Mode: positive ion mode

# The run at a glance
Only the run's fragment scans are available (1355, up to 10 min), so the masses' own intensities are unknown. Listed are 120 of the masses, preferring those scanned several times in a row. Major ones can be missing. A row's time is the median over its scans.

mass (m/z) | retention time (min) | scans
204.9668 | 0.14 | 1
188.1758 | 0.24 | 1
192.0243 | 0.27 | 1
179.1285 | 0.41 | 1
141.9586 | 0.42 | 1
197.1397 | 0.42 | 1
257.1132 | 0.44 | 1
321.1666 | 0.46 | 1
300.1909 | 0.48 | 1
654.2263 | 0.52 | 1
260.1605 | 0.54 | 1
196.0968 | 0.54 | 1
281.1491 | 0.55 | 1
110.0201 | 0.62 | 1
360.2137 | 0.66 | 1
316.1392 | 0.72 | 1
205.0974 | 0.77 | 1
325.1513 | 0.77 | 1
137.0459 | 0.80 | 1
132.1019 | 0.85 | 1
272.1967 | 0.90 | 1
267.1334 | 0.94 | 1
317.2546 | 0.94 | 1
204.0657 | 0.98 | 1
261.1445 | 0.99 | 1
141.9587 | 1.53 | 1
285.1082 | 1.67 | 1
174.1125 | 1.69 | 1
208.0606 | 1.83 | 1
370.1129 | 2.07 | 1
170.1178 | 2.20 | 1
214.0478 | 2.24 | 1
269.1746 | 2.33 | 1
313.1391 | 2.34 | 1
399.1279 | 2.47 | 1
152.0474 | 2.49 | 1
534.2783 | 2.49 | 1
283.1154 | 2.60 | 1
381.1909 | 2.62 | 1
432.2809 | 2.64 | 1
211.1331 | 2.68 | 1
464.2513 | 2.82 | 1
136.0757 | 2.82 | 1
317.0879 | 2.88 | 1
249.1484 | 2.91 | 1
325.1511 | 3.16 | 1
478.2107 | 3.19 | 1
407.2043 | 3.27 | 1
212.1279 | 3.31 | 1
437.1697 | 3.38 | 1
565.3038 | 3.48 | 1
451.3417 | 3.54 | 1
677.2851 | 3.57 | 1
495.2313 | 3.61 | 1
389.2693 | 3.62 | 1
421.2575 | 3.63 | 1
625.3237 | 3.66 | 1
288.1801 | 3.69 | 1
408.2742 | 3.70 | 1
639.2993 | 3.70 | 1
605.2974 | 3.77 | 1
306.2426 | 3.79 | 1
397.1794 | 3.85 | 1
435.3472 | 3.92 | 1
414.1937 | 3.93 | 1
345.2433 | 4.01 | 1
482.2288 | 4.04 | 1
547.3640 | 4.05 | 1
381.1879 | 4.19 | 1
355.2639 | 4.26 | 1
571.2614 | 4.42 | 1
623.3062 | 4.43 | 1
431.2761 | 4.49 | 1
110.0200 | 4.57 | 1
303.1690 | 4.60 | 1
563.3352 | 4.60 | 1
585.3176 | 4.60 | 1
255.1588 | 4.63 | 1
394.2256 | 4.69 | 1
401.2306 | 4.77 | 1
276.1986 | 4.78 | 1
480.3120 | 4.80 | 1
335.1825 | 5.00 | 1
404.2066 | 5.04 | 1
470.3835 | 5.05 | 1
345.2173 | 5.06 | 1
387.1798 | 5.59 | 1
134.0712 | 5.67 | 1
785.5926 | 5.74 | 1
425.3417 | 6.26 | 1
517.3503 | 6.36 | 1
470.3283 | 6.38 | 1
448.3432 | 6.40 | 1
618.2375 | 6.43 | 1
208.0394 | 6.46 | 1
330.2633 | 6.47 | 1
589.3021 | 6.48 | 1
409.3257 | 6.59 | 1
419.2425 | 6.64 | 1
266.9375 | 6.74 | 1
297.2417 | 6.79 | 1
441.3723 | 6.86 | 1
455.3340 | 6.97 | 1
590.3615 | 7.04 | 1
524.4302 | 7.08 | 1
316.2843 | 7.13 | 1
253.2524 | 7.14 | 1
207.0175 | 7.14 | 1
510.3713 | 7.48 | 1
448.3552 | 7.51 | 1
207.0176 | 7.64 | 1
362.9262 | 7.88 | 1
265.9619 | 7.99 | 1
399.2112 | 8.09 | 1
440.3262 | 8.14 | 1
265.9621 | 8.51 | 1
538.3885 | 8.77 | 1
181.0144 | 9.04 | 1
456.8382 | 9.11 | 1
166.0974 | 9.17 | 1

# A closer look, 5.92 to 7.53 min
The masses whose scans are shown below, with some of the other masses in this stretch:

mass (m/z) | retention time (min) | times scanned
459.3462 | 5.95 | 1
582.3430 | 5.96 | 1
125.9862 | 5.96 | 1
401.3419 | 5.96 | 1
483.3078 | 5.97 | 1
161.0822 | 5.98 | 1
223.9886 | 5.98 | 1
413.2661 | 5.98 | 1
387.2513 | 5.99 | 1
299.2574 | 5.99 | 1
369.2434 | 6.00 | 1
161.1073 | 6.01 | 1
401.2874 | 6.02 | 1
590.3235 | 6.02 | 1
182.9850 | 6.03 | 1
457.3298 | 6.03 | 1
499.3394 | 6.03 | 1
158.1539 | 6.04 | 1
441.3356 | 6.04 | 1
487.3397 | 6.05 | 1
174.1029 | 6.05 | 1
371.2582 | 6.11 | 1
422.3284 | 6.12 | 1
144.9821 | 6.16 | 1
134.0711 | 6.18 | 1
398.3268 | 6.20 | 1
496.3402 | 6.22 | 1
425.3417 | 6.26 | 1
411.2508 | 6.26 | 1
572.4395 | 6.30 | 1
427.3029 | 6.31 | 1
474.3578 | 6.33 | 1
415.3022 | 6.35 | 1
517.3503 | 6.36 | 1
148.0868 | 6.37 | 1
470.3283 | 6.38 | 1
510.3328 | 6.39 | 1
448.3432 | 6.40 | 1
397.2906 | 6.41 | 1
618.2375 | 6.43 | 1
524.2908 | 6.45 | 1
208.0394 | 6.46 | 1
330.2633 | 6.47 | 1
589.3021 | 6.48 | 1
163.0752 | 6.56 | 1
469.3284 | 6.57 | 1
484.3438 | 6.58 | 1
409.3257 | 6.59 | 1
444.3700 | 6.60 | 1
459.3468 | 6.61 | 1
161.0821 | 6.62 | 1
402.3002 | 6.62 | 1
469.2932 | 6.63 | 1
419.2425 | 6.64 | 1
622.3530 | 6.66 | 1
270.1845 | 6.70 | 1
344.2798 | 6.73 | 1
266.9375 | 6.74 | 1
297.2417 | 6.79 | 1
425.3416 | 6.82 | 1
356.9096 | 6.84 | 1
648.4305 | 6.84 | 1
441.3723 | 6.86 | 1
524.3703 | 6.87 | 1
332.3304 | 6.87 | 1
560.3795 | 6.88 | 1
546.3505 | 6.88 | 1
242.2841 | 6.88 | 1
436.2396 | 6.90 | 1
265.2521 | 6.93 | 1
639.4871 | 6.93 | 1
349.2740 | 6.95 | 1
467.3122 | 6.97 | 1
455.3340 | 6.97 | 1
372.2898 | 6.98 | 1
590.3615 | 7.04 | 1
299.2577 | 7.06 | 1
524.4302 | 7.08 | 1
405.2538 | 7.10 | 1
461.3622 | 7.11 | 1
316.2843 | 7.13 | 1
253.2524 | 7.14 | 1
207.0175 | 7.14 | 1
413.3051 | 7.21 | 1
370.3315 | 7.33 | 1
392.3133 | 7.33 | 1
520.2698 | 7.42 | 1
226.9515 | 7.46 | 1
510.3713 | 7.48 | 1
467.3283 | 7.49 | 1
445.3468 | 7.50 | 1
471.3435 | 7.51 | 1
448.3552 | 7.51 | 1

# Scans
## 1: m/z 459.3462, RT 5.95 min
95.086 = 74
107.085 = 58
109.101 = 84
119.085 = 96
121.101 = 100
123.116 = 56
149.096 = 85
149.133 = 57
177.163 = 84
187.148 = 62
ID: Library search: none. Formula: undetermined. Small ions: 149.133 C11H17+, 123.116 C9H15+, 121.101 C9H13+, 119.085 C9H11+, 109.101 C8H13+, 107.085 C8H11+, 95.086 C7H11+.

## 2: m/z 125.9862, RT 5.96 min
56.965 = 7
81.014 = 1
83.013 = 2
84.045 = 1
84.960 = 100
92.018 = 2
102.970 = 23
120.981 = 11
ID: Reads as calcium adduct ion (CaC3H4NO2+). Confidence 0.65.

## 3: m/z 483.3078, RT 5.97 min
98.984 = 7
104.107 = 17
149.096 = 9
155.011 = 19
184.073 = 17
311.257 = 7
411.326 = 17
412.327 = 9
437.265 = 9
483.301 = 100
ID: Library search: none. Formula: undetermined. Neutral losses: C2H6O to 437.265. Small ions: 104.107 C5H14NO+. Possible markers: 104.107 (choline).

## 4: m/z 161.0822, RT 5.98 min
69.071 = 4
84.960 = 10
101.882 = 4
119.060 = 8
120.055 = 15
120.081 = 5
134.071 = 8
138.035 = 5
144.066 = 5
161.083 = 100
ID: Ion formula C8H9N4+; adduct and structure open.

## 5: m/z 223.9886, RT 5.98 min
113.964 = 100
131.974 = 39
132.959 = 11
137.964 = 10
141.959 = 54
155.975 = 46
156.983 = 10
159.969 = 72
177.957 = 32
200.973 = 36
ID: Likely inorganic or metal-containing ion. Confidence 0.80.

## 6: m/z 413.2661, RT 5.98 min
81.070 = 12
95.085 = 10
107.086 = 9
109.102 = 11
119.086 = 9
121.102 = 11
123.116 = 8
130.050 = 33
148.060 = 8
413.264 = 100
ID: Ion formula C24H38NaO4+; adduct and structure open. Another ion of the same compound would help confirm this. Confidence 0.98.
Fragment ions: 81.070 = C6H9+ | 95.085 = C7H11+ | 107.086 = C8H11+ | 109.102 = C8H13+ | 119.086 = C9H11+ | 121.102 = C9H13+ | 123.116 = C9H15+ | 413.264 = precursor

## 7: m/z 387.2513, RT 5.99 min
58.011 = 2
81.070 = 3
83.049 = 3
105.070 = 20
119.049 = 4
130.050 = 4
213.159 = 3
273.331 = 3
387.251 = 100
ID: Best ion formula, uncertain: C24H35O4+. This scan alone may not settle the call. Confidence 0.87.
Fragment ions: 81.070 = C6H9+ | 83.049 = C5H7O+ | 105.070 = C8H9+ | 119.049 = C8H7O+ | 387.251 = precursor

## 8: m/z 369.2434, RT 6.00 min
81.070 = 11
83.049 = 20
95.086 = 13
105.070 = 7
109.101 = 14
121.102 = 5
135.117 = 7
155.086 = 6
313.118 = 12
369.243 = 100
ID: Best ion formula, uncertain: C24H33O3+. Confidence 0.69.
Fragment ions: 81.070 = C6H9+ | 83.049 = C5H7O+ | 95.086 = C7H11+ | 105.070 = C8H9+ | 109.101 = C8H13+ | 121.102 = C9H13+ | 135.117 = C10H15+ | 155.086 = C12H11+ | 369.243 = precursor

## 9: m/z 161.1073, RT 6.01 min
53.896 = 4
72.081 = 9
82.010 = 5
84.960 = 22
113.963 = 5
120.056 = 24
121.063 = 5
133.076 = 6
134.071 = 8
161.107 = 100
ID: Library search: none. Formula: undetermined. Neutral losses: C2H4 to 133.076. Small ions: 133.076 C8H9N2+, 72.081 C4H10N+.

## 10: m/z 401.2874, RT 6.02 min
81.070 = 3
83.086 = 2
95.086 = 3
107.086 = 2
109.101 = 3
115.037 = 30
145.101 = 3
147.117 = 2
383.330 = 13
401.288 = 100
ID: Ion C20H42NaO6+, likely [M+Na]+ of C20H42O6; structure open. This scan alone may not settle the call. Confidence 0.80.
Fragment ions: 81.070 = C6H9+ | 83.086 = C6H11+ | 95.086 = C7H11+ | 107.086 = C8H11+ | 109.101 = C8H13+ | 115.037 = C3H8NaO3+ | 145.101 = C11H13+ | 147.117 = C11H15+ | 401.288 = precursor

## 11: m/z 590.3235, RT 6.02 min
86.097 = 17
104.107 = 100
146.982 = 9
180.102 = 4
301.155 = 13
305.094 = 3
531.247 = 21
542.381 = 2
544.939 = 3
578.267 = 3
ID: Tentatively the lipid LPC 22:6 (C30H50NO7P, [M+Na]+). Confidence 0.59.
Fragment ions: 86.097 = C5H12N+ | 104.107 = C5H14NO+ | 146.982 = C2H5NaO4P+ | 531.247 = C27H41NaO7P+ (C3H9N lost)

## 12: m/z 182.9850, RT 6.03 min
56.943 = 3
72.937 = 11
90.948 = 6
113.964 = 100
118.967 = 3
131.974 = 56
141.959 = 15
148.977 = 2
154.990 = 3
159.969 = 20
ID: Likely inorganic or metal-containing ion. Confidence 0.80.

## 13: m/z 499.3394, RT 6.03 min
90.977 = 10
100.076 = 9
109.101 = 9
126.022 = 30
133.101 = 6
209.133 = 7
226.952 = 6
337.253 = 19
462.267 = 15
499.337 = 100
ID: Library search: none. Formula: undetermined. Small ions: 133.101 C10H13+, 109.101 C8H13+.

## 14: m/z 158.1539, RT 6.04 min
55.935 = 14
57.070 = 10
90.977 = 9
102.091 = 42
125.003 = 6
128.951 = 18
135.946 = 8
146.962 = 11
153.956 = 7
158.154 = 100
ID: Ion C9H20NO+, likely [M+H]+ of C9H19NO; structure open.

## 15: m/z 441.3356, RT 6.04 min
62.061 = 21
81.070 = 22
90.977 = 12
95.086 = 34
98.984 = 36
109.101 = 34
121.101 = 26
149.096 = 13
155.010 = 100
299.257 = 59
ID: Best ion formula, uncertain: C29H45O3+. Confidence 0.69.
Fragment ions: 81.070 = C6H9+ | 95.086 = C7H11+ | 109.101 = C8H13+ | 121.101 = C9H13+ | 149.096 = C10H13O+ | 299.257 = C18H35O3+ (C11H10 lost)

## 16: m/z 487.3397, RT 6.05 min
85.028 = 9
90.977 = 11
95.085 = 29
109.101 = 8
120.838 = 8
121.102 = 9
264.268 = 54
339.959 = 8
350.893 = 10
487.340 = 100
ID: Best ion formula, uncertain: C30H47O5+. This scan alone may not settle the call.

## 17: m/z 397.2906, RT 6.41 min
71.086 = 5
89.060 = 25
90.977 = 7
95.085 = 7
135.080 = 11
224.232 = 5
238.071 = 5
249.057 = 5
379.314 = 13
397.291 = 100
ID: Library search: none. Formula: undetermined. Small ions: 95.085 C7H11+, 89.060 C4H9O2+, 71.086 C5H11+. Possible markers: 89.060 (polyethylene glycol unit).

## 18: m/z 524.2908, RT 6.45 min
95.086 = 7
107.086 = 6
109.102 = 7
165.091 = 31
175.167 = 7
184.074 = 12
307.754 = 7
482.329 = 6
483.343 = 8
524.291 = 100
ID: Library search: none. Formula: undetermined. Small ions: 109.102 C8H13+, 107.086 C8H11+, 95.086 C7H11+.

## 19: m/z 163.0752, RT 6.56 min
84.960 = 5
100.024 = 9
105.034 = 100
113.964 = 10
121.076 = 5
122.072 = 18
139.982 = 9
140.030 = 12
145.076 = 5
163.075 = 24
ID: Ion formula C10H11O2+; adduct and structure open. Confidence 0.94.
Fragment ions: 105.034 = C7H5O+ (C3H6O lost) | 163.075 = precursor
Possible structures (probability): 0.05 3-hydroxypropyl benzoate, O=C(OCCCO)c1ccccc1 as [M+H-H2O]+ | 0.05 Benzoylacetone, CC(=O)CC(=O)c1ccccc1 as [M+H]+ | 0.04 Allyl benzoate, C=CCOC(=O)c1ccccc1 as [M+H]+ | 0.86 not listed

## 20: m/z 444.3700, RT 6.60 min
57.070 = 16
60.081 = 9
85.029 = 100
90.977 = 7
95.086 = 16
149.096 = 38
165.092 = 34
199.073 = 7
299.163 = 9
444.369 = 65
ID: Level 3: CAR 18:0;O | C25H49NO5 | [M+H]+.
Fragment ions: 57.070 = C4H9+ | 60.081 = C3H10N+ | 85.029 = C4H5O2+ | 95.086 = C7H11+ | 149.096 = C10H13O+ | 165.092 = C10H13O2+ | 444.369 = precursor

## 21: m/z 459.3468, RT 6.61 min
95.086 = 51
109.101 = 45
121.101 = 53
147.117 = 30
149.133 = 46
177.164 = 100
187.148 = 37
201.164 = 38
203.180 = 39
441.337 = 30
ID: Ion C29H47O4+, likely [M+H]+ of C29H46O4; structure open. Confidence 0.95. Likely class: Prenol lipids.
Fragment ions: 95.086 = C7H11+ | 109.101 = C8H13+ | 121.101 = C9H13+ | 147.117 = C11H15+ | 149.133 = C11H17+ | 177.164 = C13H21+ | 187.148 = C14H19+ | 201.164 = C15H21+ | 203.180 = C15H23+ | 441.337 = C29H45O3+ (H2O lost)

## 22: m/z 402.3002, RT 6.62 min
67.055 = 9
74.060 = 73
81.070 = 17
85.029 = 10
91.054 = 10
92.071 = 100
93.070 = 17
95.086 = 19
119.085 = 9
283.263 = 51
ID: Ion formula C25H40NO3+; adduct and structure open. Confidence 1.00.
Fragment ions: 67.055 = C5H7+ | 74.060 = C3H8NO+ | 81.070 = C6H9+ | 85.029 = C4H5O2+ | 91.054 = C7H7+ | 92.071 = C3H10NO2+ | 93.070 = C7H9+ | 95.086 = C7H11+ | 119.085 = C9H11+ | 283.263 = C18H35O2+ (C7H5NO lost)

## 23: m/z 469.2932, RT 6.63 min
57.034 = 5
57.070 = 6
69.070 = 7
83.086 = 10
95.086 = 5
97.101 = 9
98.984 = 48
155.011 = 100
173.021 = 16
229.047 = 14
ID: [M+H]+ of LPG O-16:1, C22H45O8P. Confidence 0.93.
Fragment ions: 57.034 = C3H5O+ | 57.070 = C4H9+ | 69.070 = C5H9+ | 83.086 = C6H11+ | 95.086 = C7H11+ | 97.101 = C7H13+ | 98.984 = H4O4P+ | 155.011 = C3H8O5P+ | 173.021 = C3H10O6P+ | 229.047 = C6H14O7P+

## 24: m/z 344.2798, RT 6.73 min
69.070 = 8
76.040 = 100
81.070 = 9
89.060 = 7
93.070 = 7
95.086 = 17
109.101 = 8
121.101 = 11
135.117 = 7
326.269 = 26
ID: Ion formula C19H38NO4+; adduct and structure open. Confidence 1.00. Likely class: Carboxylic acids and derivatives.
Fragment ions: 69.070 = C5H9+ | 76.040 = C2H6NO2+ | 81.070 = C6H9+ | 93.070 = C7H9+ | 95.086 = C7H11+ | 109.101 = C8H13+ | 121.101 = C9H13+ | 135.117 = C10H15+ | 326.269 = C19H36NO3+ (H2O lost)

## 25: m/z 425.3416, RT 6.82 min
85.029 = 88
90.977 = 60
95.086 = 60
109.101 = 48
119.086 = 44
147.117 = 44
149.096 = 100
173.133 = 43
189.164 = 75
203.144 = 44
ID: Ion formula C29H45O2+; adduct and structure open. Confidence 0.99.
Fragment ions: 85.029 = C4H5O2+ | 95.086 = C7H11+ | 109.101 = C8H13+ | 119.086 = C9H11+ | 147.117 = C11H15+ | 149.096 = C10H13O+ | 173.133 = C13H17+ | 189.164 = C14H21+ | 203.144 = C14H19O+

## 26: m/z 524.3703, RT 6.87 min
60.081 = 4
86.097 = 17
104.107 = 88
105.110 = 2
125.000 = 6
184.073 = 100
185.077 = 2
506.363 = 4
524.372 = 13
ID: lysophosphatidylcholine; LPC 18:0; C26H54NO7P; [M+H]+. The spectrum gives chain length, not branching or attachment site.
Fragment ions: 60.081 = C3H10N+ | 86.097 = C5H12N+ | 104.107 = C5H14NO+ | 125.000 = C2H6O4P+ | 184.073 = C5H15NO4P+ | 524.372 = precursor

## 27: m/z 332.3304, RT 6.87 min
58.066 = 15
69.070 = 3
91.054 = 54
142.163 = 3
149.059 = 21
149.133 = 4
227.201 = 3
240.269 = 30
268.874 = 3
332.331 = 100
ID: Benzyl-dimethyl-tetradecylammonium, CCCCCCCCCCCCCC[N+](C)(C)Cc1ccccc1 or a close isomer (C23H42N, [M]+). Confidence 0.93. Likely class: Benzene and substituted derivatives.
Fragment ions: 58.066 = C3H8N+ | 69.070 = C5H9+ | 91.054 = C7H7+ | 149.133 = C11H17+ (C12H25N lost) | 240.269 = C16H34N+ (C7H8 lost) | 332.331 = precursor

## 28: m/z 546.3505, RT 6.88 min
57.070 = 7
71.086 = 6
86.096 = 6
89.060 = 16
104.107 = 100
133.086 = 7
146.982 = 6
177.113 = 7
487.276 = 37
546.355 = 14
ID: Comes out with scan 26, and together they fit one molecule, C26H54NO7P, as [M+H]+ there and [M+Na]+ here. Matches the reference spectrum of LPC 18:0: C26H54NO7P, ion [M+Na]+. Branching and the place of the chain on the backbone are not determined.
Fragment ions: 86.096 = C5H12N+ | 104.107 = C5H14NO+ | 146.982 = C2H5NaO4P+ | 546.355 = precursor

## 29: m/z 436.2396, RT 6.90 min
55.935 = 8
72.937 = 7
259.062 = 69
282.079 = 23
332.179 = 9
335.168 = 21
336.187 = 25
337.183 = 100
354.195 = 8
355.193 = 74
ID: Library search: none. Formula: undetermined.

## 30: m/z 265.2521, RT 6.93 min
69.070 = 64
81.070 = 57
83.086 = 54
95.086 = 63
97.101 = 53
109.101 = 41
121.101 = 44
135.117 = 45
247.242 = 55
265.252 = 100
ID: Ion formula C18H33O+; adduct and structure open. Confidence 1.00.
Fragment ions: 69.070 = C5H9+ (C13H24O lost) | 81.070 = C6H9+ (C12H24O lost) | 83.086 = C6H11+ (C12H22O lost) | 95.086 = C7H11+ (C11H22O lost) | 97.101 = C7H13+ (C11H20O lost) | 109.101 = C8H13+ (C10H20O lost) | 121.101 = C9H13+ (C9H20O lost) | 135.117 = C10H15+ (C8H18O lost) | 247.242 = C18H31+ (H2O lost) | 265.252 = precursor

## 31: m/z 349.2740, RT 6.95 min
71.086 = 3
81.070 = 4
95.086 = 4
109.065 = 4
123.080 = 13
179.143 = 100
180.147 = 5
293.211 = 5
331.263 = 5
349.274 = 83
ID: Ion formula C22H37O3+; adduct and structure open. Confidence 1.00.
Fragment ions: 81.070 = C6H9+ | 95.086 = C7H11+ | 123.080 = C8H11O+ | 179.143 = C12H19O+ (C10H18O2 lost) | 293.211 = C18H29O3+ (C4H8 lost) | 331.263 = C22H35O2+ (H2O lost) | 349.274 = precursor

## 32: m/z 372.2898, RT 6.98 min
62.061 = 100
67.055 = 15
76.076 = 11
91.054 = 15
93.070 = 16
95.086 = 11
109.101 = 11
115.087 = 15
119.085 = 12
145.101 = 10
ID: NAE 22:6, C24H37NO2, [M+H]+; N-acylethanolamine by its class-specific fragments. Double-bond position and branching are not determined.
Fragment ions: 62.061 = C2H8NO+ | 67.055 = C5H7+ | 76.076 = C3H10NO+ | 91.054 = C7H7+ | 93.070 = C7H9+ | 95.086 = C7H11+ | 109.101 = C8H13+ | 119.085 = C9H11+ | 145.101 = C11H13+

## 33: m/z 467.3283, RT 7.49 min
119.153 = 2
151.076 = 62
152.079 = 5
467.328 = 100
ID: Tentatively the lipid FA 18:2 amide of tryptophan (C29H42N2O3, [M+H]+). This scan alone may not settle the call. Confidence 0.67.
Fragment ions: 151.076 = C9H11O2+ | 467.328 = precursor

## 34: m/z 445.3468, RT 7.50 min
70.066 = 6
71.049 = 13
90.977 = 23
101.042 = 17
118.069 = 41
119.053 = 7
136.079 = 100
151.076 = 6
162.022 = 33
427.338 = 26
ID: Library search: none. Ranked ion formulas (unconfirmed): C24H49N2O3S+, score 0.20. Neutral losses: H2O to 427.338. Small ions: 71.049 C4H7O+, 70.066 C4H8N+.

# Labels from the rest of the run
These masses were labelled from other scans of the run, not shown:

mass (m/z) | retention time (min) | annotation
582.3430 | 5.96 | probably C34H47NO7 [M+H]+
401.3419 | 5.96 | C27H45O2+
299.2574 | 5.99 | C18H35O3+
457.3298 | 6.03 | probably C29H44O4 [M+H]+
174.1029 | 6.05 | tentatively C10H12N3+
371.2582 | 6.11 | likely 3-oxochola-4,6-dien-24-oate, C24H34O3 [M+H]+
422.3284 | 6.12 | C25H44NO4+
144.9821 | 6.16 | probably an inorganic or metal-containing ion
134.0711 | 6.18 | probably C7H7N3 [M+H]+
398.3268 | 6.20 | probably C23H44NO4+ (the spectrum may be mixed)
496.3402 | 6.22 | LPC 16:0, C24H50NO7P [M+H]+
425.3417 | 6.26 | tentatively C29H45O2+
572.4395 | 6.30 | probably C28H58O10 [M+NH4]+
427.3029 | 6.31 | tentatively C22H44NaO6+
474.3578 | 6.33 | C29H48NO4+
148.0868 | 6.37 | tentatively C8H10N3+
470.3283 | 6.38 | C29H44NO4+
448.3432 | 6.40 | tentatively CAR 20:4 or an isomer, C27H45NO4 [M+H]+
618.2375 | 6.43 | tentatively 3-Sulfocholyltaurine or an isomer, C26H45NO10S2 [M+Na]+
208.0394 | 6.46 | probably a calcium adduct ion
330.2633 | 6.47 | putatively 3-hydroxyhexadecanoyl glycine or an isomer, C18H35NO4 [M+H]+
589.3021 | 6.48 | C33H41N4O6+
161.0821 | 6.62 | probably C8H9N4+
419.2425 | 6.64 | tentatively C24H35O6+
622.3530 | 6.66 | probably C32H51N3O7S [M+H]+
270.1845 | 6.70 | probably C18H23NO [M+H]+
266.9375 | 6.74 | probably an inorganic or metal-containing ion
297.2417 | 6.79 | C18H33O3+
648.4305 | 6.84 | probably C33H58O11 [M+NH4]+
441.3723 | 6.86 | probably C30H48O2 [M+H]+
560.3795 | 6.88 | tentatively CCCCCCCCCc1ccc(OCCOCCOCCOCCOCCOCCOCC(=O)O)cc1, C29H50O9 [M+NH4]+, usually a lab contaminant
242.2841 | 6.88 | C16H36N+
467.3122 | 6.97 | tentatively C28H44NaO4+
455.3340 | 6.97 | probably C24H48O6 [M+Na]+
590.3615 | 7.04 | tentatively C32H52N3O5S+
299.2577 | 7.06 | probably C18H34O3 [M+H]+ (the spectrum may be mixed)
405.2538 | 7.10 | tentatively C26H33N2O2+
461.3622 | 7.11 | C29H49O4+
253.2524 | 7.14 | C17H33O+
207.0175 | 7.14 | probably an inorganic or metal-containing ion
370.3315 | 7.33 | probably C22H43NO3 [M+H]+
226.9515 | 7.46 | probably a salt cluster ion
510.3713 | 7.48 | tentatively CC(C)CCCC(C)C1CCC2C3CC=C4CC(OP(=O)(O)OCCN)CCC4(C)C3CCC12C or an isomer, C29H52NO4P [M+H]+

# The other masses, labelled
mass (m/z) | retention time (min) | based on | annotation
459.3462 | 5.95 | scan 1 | unknown
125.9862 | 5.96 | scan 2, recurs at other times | probably a calcium adduct ion (perhaps background, or a peak's tail)
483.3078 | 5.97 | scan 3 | unknown
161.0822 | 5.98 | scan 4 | probably C8H9N4+
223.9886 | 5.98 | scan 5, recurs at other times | probably an inorganic or metal-containing ion (perhaps background, or a peak's tail)
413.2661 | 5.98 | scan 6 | probably C24H38NaO4+
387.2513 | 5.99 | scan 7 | tentatively C24H35O4+
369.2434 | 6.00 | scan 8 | tentatively C24H33O3+
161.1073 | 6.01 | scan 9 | unknown
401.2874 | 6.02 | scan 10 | probably C20H42O6 [M+Na]+
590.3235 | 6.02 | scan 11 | tentatively LPC 22:6, C30H50NO7P [M+Na]+
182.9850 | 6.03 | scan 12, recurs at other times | probably an inorganic or metal-containing ion (perhaps background, or a peak's tail)
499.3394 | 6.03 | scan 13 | unknown
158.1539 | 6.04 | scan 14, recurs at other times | probably C9H19NO [M+H]+ (perhaps background, or a peak's tail)
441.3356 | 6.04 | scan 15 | tentatively C29H45O3+
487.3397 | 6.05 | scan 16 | tentatively C30H47O5+
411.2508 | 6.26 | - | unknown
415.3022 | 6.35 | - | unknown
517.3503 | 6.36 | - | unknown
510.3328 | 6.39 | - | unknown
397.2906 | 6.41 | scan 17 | unknown
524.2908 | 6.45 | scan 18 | unknown
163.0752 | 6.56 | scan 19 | C10H11O2+
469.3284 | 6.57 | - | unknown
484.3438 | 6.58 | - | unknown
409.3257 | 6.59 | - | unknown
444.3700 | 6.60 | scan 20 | CAR 18:0;O, C25H49NO5 [M+H]+
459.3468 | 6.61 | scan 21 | probably C29H46O4 [M+H]+
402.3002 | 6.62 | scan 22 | C25H40NO3+
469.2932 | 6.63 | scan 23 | LPG O-16:1, C22H45O8P [M+H]+
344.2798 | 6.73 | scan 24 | C19H38NO4+
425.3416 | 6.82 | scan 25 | C29H45O2+
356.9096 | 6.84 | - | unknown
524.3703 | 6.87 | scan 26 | LPC 18:0, C26H54NO7P [M+H]+
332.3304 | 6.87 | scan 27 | Benzyl-dimethyl-tetradecylammonium or an isomer, C23H42N [M]+, usually a lab contaminant
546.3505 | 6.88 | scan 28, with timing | probably [M+Na]+ of the molecule that gives 524.3703 (LPC 18:0)
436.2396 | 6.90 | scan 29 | unknown
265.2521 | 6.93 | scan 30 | C18H33O+
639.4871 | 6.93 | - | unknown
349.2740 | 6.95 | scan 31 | C22H37O3+
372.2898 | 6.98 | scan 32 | NAE 22:6, C24H37NO2 [M+H]+
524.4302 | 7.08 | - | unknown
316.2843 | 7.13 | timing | probably [M+NH4]+ of the molecule that gives 299.2577 (C18H34O3)
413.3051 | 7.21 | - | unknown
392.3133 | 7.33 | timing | probably [M+Na]+ of the molecule that gives 370.3315 (C22H43NO3)
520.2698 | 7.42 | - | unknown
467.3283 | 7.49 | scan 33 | tentatively FA 18:2 amide of tryptophan, C29H42N2O3 [M+H]+
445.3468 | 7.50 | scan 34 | unknown
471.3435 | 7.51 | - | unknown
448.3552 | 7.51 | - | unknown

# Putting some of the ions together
- At 6.87 min, 2 masses probably come from one molecule, LPC 18:0 (C26H54NO7P): 524.3703 [M+H]+ and 546.3505 [M+Na]+.
- At 7.06 min, 2 masses probably come from one molecule, C18H34O3: 299.2577 [M+H]+ and 316.2843 [M+NH4]+.
- At 7.33 min, 2 masses probably come from one molecule, C22H43NO3: 370.3315 [M+H]+ and 392.3133 [M+Na]+.